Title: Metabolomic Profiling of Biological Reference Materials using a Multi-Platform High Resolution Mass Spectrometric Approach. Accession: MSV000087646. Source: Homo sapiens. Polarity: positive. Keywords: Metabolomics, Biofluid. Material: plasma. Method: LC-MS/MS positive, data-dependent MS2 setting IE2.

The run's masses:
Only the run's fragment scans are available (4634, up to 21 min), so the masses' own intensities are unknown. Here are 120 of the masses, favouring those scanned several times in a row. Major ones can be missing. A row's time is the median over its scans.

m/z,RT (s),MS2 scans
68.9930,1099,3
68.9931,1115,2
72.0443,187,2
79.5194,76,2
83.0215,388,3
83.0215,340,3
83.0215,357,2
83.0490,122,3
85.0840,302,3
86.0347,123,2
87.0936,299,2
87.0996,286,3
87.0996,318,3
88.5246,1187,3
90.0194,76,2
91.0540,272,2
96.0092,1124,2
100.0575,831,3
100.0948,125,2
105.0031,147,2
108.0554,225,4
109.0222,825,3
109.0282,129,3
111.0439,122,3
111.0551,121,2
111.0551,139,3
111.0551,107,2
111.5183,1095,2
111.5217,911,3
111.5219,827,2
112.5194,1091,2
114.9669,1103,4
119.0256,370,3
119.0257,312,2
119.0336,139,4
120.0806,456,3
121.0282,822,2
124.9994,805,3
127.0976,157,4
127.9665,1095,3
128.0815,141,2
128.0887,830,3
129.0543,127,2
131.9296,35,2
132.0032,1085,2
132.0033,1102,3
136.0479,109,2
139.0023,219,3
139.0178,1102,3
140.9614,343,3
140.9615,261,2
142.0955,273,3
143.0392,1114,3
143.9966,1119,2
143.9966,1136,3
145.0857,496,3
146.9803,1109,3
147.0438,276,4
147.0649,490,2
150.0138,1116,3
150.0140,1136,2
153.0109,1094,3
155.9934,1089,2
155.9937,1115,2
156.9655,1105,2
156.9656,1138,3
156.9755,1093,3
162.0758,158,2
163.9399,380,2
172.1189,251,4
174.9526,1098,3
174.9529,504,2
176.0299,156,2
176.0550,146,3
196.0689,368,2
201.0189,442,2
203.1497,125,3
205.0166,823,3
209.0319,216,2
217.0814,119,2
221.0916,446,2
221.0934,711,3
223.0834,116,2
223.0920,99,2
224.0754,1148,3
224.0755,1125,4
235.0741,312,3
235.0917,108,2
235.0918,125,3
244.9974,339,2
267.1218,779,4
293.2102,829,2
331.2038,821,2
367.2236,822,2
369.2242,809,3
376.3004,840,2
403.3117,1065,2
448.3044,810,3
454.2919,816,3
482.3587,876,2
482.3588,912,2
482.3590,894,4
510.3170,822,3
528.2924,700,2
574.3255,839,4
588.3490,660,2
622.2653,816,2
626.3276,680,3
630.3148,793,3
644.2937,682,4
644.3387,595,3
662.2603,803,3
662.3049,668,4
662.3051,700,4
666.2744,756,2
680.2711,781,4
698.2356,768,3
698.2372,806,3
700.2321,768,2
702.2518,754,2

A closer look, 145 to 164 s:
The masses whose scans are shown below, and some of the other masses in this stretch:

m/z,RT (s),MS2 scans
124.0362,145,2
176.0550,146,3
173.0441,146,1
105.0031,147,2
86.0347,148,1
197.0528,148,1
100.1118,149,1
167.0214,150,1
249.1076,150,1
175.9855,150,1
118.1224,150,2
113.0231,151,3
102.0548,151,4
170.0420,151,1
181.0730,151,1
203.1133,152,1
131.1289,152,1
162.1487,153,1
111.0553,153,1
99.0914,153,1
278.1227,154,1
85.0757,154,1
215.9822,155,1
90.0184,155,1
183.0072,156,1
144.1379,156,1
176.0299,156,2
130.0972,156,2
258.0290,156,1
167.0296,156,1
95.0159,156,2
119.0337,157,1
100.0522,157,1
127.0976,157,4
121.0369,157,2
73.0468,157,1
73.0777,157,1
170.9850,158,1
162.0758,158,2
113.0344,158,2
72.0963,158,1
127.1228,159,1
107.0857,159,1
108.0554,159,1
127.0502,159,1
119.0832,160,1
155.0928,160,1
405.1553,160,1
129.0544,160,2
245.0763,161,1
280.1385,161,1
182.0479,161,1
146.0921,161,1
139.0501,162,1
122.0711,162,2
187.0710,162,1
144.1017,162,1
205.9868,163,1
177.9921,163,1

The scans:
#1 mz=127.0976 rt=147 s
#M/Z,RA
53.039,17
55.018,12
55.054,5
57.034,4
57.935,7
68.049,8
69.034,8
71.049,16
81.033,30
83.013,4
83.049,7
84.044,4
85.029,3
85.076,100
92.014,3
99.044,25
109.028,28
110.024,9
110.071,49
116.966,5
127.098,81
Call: Ion C5H11N4+, likely [M+H]+ of C5H10N4; structure open.
Possible structures for C5H10N4 [M+H]+ (probability):
  2-(3-cyanopropyl)guanidine, N#CCCCN=C(N)N, p=0.32
  N=C(N)N1CCCC1=N (in silico), p=0.06
  5-methyl-4,5-dihydropyrimidine-2,6-diamine, CC1CN=C(N)N=C1N, p=0.04
  none of these, p=0.58
Peaks:
  127.098 precursor
  110.071 C5H8N3+ (loss of NH3)
  85.076 C4H9N2+ (loss of CH2N2)
  68.049 C4H6N+ (loss of CH5N3)

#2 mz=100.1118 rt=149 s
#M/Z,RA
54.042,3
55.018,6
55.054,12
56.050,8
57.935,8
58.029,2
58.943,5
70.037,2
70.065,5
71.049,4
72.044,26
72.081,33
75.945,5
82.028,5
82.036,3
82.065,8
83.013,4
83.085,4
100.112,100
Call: Ion C6H14N+, likely [M+H]+ of C6H13N; structure open.

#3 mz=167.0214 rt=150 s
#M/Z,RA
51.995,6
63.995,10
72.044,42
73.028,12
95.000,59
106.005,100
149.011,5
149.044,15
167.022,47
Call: Best ion formula, uncertain: C4H8ClN2O3+.
Possible structures for C4H7ClN2O3 [M+H]+ (probability):
  O=C(O)CCNC(=O)NCl (in silico), p=0.12
  none of these, p=0.88
Peaks:
  167.022 precursor
  149.011 C4H6ClN2O2+ (loss of H2O)
  106.005 C3H5ClNO+ (loss of CH3NO2)
  73.028 C3H5O2+ (loss of CH3ClN2O)
  72.044 C3H6NO+ (loss of CH2ClNO2)
  63.995 CH3ClN+

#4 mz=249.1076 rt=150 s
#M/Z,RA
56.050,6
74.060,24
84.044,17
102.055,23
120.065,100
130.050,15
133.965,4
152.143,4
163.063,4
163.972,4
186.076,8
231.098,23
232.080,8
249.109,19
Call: [M+H]+ of C9H16N2O6, probably gamma-glutamylthreonine, CC(O)C(NC(=O)CCC(N)C(=O)O)C(=O)O. Likely class: Carboxylic acids and derivatives.
Possible structures for C9H16N2O6 [M+H]+ (probability):
  gamma-glutamylthreonine, CC(O)C(NC(=O)CCC(N)C(=O)O)C(=O)O, p=0.76
  none of these, p=0.24
Peaks:
  249.109 precursor
  232.080 C9H14NO6+ (loss of NH3)
  231.098 C9H15N2O5+ (loss of H2O)
  186.076 C8H12NO4+ (loss of CH5NO2)
  130.050 C5H8NO3+ (piece *C(=O)CCC(N)C(=O)O)
  120.065 C4H10NO3+ (piece *NC(C(=O)O)C(C)O)
  102.055 C4H8NO2+ (piece *CCC(N)C(=O)O)
  84.044 C4H6NO+
  74.060 C3H8NO+
  56.050 C3H6N+

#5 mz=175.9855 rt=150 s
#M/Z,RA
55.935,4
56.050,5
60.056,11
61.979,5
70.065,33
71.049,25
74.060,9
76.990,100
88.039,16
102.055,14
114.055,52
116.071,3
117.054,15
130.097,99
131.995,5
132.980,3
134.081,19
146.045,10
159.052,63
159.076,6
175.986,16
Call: Formula: undetermined. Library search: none.

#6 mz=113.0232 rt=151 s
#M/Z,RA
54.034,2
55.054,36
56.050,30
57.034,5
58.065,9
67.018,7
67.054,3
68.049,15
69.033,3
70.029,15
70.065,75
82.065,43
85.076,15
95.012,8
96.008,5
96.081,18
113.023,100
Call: Precursor loses H2O to 95.012. Fragments with one fitting formula: 95.012 C5H3O2+, 67.018 C4H3O+, 57.034 C3H5O+. Formula: undetermined. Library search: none.

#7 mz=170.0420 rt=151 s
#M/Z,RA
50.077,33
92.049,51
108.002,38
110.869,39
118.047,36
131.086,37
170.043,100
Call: The ion is C5H9NNaO4+. This scan alone may not settle the call.

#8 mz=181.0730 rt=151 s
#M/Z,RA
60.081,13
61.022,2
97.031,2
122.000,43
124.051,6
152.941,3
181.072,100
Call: [M]+ of C6H14ClN2O2, probably 2-(chlorocarbamoyloxy)ethyl-trimethylazanium, C[N+](C)(C)CCOC(=O)NCl. Likely class: Organonitrogen compounds.
Possible structures for C6H14ClN2O2 [M]+ (probability):
  2-(chlorocarbamoyloxy)ethyl-trimethylazanium, C[N+](C)(C)CCOC(=O)NCl, p=0.74
  none of these, p=0.26
Peaks:
  181.072 precursor
  122.000 C3H5ClNO2+ (loss of C3H9N)
  60.081 C3H10N+ protonated trimethylamine

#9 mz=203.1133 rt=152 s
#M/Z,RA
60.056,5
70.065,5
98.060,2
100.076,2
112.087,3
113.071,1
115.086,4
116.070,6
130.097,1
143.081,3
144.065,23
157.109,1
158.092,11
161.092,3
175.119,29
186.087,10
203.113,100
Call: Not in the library, but it fragments like C4:0 N-Acyl Arginine (CCCC(=O)NC(CCCN=C(N)N)C(=O)O) offset by -42.0470 = -C3H6. That gives C7H14N4O3 ([M+H]+).
Peaks:
  203.113 precursor
  186.087 C7H12N3O3+ (loss of NH3)
  175.119 C6H15N4O2+ (loss of CO)
  161.092 C6H13N2O3+ (loss of CH2N2)
  158.092 C6H12N3O2+ (loss of CH3NO)
  157.109 C6H13N4O+ (loss of CH2O2)
  144.065 C6H10NO3+ (loss of CH5N3)
  143.081 C6H11N2O2+ (loss of CH4N2O)
  130.097 C5H12N3O+ (loss of C2H3NO2)
  116.070 C5H10NO2+ (loss of C2H5N3O)
  115.086 C5H11N2O+ (loss of C2H4N2O2)
  113.071 C5H9N2O+ (loss of C2H6N2O2)
  112.087 C5H10N3+ (loss of C2H5NO3)
  100.076 C5H10NO+
  98.060 C5H8NO+
  70.065 C4H8N+

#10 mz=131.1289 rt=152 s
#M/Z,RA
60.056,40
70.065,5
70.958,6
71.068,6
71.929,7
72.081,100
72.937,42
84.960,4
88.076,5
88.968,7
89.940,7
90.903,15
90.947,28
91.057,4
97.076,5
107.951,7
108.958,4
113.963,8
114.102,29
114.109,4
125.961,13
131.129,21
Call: [M+H]+ of C5H14N4; best candidate, uncertain: Agmatine, N=C(N)NCCCCN. Likely class: Organonitrogen compounds.
Possible structures for C5H14N4 [M+H]+ (probability):
  Agmatine, N=C(N)NCCCCN, p=0.64
  none of these, p=0.36
Peaks:
  131.129 precursor
  114.102 C5H12N3+ (loss of NH3)
  72.081 C4H10N+ (loss of CH5N3)
  70.065 C4H8N+ (loss of CH7N3)

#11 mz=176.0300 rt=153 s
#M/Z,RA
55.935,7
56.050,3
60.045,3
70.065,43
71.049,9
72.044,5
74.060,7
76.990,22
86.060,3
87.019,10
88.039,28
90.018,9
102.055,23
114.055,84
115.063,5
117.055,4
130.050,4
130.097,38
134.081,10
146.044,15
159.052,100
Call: Best ion formula, uncertain: C4H6N3O5+. This scan alone may not settle the call. Much of the strong signal is not assigned to this ion.

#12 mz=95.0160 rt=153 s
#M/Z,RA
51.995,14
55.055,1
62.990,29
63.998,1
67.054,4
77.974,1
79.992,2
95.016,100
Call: The ion is C2H7O2S+. Likely class: Sulfonyls.
Peaks:
  95.016 precursor
  62.990 CH3OS+ (loss of CH4O)

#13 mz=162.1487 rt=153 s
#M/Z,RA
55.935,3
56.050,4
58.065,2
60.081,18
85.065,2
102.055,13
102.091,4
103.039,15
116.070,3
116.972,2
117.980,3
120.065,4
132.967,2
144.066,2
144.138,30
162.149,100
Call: Best ion formula, uncertain: C8H20NO2+.
Peaks:
  162.149 precursor
  144.138 C8H18NO+ (loss of H2O)
  102.091 C5H12NO+ (loss of C3H8O)
  85.065 C5H9O+
  60.081 C3H10N+
  58.065 C3H8N+
  56.050 C3H6N+

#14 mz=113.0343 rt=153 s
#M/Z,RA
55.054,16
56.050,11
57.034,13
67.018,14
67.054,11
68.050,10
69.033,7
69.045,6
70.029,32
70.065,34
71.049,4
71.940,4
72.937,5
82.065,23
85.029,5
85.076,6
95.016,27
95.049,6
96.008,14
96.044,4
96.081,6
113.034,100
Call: Ion C4H5N2O2+, likely [M+H]+ of C4H4N2O2; structure open.

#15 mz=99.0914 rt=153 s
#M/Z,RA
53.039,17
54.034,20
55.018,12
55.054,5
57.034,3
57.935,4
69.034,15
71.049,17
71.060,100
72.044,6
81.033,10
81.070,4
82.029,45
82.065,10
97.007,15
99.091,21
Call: Ion C5H11N2+, likely [M+H]+ of C5H10N2; structure open.
Peaks:
  99.091 precursor
  82.065 C5H8N+ (loss of NH3)
  71.060 C3H7N2+ (loss of C2H4)
  55.054 C4H7+ (loss of CH4N2)
  54.034 C3H4N+ (loss of C2H7N)
  53.039 C4H5+ (loss of CH6N2)

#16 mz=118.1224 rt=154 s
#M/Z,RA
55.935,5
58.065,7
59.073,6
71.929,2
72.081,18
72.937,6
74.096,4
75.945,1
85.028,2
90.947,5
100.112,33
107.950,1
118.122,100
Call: [M+H]+ of C6H15NO; best candidate, uncertain: N,N-Diethylethanolamine, CCN(CC)CCO. Likely class: Organonitrogen compounds.
Possible structures for C6H15NO [M+H]+ (probability):
  N,N-Diethylethanolamine, CCN(CC)CCO, p=0.57
  none of these, p=0.43
Peaks:
  118.122 precursor
  100.112 C6H14N+ (loss of H2O)
  74.096 C4H12N+ (loss of C2H4O)
  72.081 C4H10N+ (loss of C2H6O)
  58.065 C3H8N+ (loss of C3H8O)

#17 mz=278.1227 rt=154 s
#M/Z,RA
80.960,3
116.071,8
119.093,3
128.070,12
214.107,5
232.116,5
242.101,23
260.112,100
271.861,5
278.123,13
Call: Ion C11H20NO7+, likely [M+H]+ of C11H19NO7; structure open. Likely class: Carboxylic acids and derivatives.
Possible structures for C11H19NO7 [M+H]+ (probability):
  N-(1-Deoxy-1-fructosyl)proline, O=C(O)C1CCCN1CC1(O)OC(CO)C(O)C1O, p=0.27
  O=C(O)C1CCCN1CC1(O)OCC(O)C(O)C1O, p=0.16
  O=C(OCC1OC(O)C(O)C(O)C1O)C1CCCN1, p=0.04
  O=CC(O)C(O)C(O)C(O)CN1CCCC1C(=O)O (in silico), p=0.04
  none of these, p=0.49
Peaks:
  278.123 precursor
  260.112 C11H18NO6+ (loss of H2O)
  242.101 C11H16NO5+ (loss of 2 H2O)
  214.107 C10H16NO4+ (loss of CH2O2 + H2O)
  128.070 C6H10NO2+
  116.071 C5H10NO2+

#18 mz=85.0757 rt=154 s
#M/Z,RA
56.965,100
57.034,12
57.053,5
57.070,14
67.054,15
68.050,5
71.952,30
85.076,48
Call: Best ion formula, uncertain: C4H9N2+.

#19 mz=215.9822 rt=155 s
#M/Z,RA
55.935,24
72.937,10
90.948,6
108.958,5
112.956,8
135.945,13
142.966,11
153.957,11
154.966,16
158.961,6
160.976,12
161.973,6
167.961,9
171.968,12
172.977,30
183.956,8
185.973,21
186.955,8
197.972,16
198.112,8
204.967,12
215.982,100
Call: Reads as inorganic or metal-containing ion.

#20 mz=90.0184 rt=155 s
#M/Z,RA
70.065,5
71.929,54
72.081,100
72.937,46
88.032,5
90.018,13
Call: Best ion formula, uncertain: C2H4NO3+. Much of the strong signal is not assigned to this ion.

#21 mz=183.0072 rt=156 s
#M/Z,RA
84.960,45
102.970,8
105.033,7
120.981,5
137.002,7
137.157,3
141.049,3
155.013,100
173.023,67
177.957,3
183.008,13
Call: Likely calcium adduct ion: CaC5H7N2O3+.

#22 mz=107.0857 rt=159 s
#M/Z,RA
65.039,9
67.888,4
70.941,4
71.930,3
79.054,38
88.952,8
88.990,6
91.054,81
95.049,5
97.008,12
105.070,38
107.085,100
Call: The ion is C8H11+.
Possible structures for C8H12O [M+H-H2O]+ (probability):
  2,5-dimethylcyclohexa-2,4-dien-1-ol, CC1=CC=C(C)C(O)C1, p=0.07
  1,5-dimethylcyclohexa-2,4-dien-1-ol, CC1=CC=CC(C)(O)C1, p=0.06
  1,4-dimethylcyclohexa-2,4-dien-1-ol, CC1=CCC(C)(O)C=C1, p=0.05
  none of these, p=0.82
Peaks:
  107.085 precursor
  91.054 C7H7+ (loss of CH4)
  79.054 C6H7+ (loss of C2H4)
  65.039 C5H5+ (loss of C3H6)

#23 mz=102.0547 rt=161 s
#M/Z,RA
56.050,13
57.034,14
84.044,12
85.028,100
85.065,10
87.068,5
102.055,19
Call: The ion is C4H8NO2+.
Peaks:
  102.055 precursor
  85.028 C4H5O2+ (loss of NH3)
  84.044 C4H6NO+ (loss of H2O)
  57.034 C3H5O+ (loss of CH3NO)
  56.050 C3H6N+ (loss of CH2O2)

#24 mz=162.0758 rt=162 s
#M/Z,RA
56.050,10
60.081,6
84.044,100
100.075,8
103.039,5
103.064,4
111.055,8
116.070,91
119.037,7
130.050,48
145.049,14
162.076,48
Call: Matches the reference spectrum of Glutamic acid gamma methyl ester. Formula C6H11NO4, ion [M+H]+, structure COC(=O)CCC(N)C(=O)O.
Peaks:
  162.076 precursor
  145.049 C6H9O4+ (loss of NH3)
  130.050 C5H8NO3+ (loss of CH4O)
  116.070 C5H10NO2+ (loss of CH2O2)
  103.039 C4H7O3+ (loss of C2H5NO)
  84.044 C4H6NO+ (loss of C2H6O3)
  56.050 C3H6N+

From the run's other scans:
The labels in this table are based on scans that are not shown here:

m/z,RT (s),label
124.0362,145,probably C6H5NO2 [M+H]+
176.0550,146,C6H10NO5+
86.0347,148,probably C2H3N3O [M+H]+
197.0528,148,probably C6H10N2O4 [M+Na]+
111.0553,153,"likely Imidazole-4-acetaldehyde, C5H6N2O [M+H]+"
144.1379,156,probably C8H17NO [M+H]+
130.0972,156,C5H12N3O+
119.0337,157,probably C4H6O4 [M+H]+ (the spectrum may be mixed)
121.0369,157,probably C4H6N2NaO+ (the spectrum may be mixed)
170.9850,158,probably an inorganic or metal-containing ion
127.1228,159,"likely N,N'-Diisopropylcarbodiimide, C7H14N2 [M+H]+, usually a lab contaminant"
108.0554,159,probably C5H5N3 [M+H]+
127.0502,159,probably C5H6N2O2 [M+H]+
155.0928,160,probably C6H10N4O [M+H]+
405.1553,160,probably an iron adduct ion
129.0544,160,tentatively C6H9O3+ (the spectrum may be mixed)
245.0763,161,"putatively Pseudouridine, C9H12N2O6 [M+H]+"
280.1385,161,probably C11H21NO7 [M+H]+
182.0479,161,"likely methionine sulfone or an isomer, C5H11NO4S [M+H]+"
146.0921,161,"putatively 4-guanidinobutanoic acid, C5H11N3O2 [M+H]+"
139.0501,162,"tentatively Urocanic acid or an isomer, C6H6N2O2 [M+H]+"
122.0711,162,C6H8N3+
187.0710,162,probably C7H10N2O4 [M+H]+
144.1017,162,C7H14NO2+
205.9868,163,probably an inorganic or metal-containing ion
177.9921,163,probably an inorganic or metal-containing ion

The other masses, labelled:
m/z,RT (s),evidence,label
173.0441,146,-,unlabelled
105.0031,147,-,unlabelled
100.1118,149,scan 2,probably C6H13N [M+H]+
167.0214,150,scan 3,tentatively C4H8ClN2O3+
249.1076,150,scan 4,"likely gamma-glutamylthreonine, C9H16N2O6 [M+H]+"
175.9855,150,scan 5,unlabelled
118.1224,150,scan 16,"tentatively N,N-Diethylethanolamine, C6H15NO [M+H]+, usually a lab contaminant"
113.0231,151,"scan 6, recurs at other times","unlabelled (perhaps background, or a peak's tail)"
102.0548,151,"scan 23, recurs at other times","C4H8NO2+ (perhaps background, or a peak's tail)"
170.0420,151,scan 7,probably C5H9NNaO4+
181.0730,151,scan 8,"likely 2-(chlorocarbamoyloxy)ethyl-trimethylazanium, C6H14ClN2O2 [M]+"
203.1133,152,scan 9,probably C7H14N4O3 [M+H]+
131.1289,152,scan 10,"tentatively Agmatine, C5H14N4 [M+H]+"
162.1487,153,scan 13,tentatively C8H20NO2+
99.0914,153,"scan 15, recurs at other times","probably C5H10N2 [M+H]+ (perhaps background, or a peak's tail)"
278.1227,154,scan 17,probably C11H19NO7 [M+H]+
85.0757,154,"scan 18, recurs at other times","tentatively C4H9N2+ (perhaps background, or a peak's tail)"
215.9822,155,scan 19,probably an inorganic or metal-containing ion
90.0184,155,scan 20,tentatively C2H4NO3+ (the spectrum may be mixed)
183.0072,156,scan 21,probably a calcium adduct ion
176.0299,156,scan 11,tentatively C4H6N3O5+ (the spectrum may be mixed)
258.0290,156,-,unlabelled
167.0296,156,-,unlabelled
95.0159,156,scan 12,C2H7O2S+
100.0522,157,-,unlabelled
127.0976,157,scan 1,probably C5H10N4 [M+H]+
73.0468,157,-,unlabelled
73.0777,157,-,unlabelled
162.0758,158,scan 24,"putatively Glutamic acid gamma methyl ester, C6H11NO4 [M+H]+"
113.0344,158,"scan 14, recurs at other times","probably C4H4N2O2 [M+H]+ (perhaps background, or a peak's tail)"
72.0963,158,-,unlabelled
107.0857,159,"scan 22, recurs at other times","C8H11+ (perhaps background, or a peak's tail)"
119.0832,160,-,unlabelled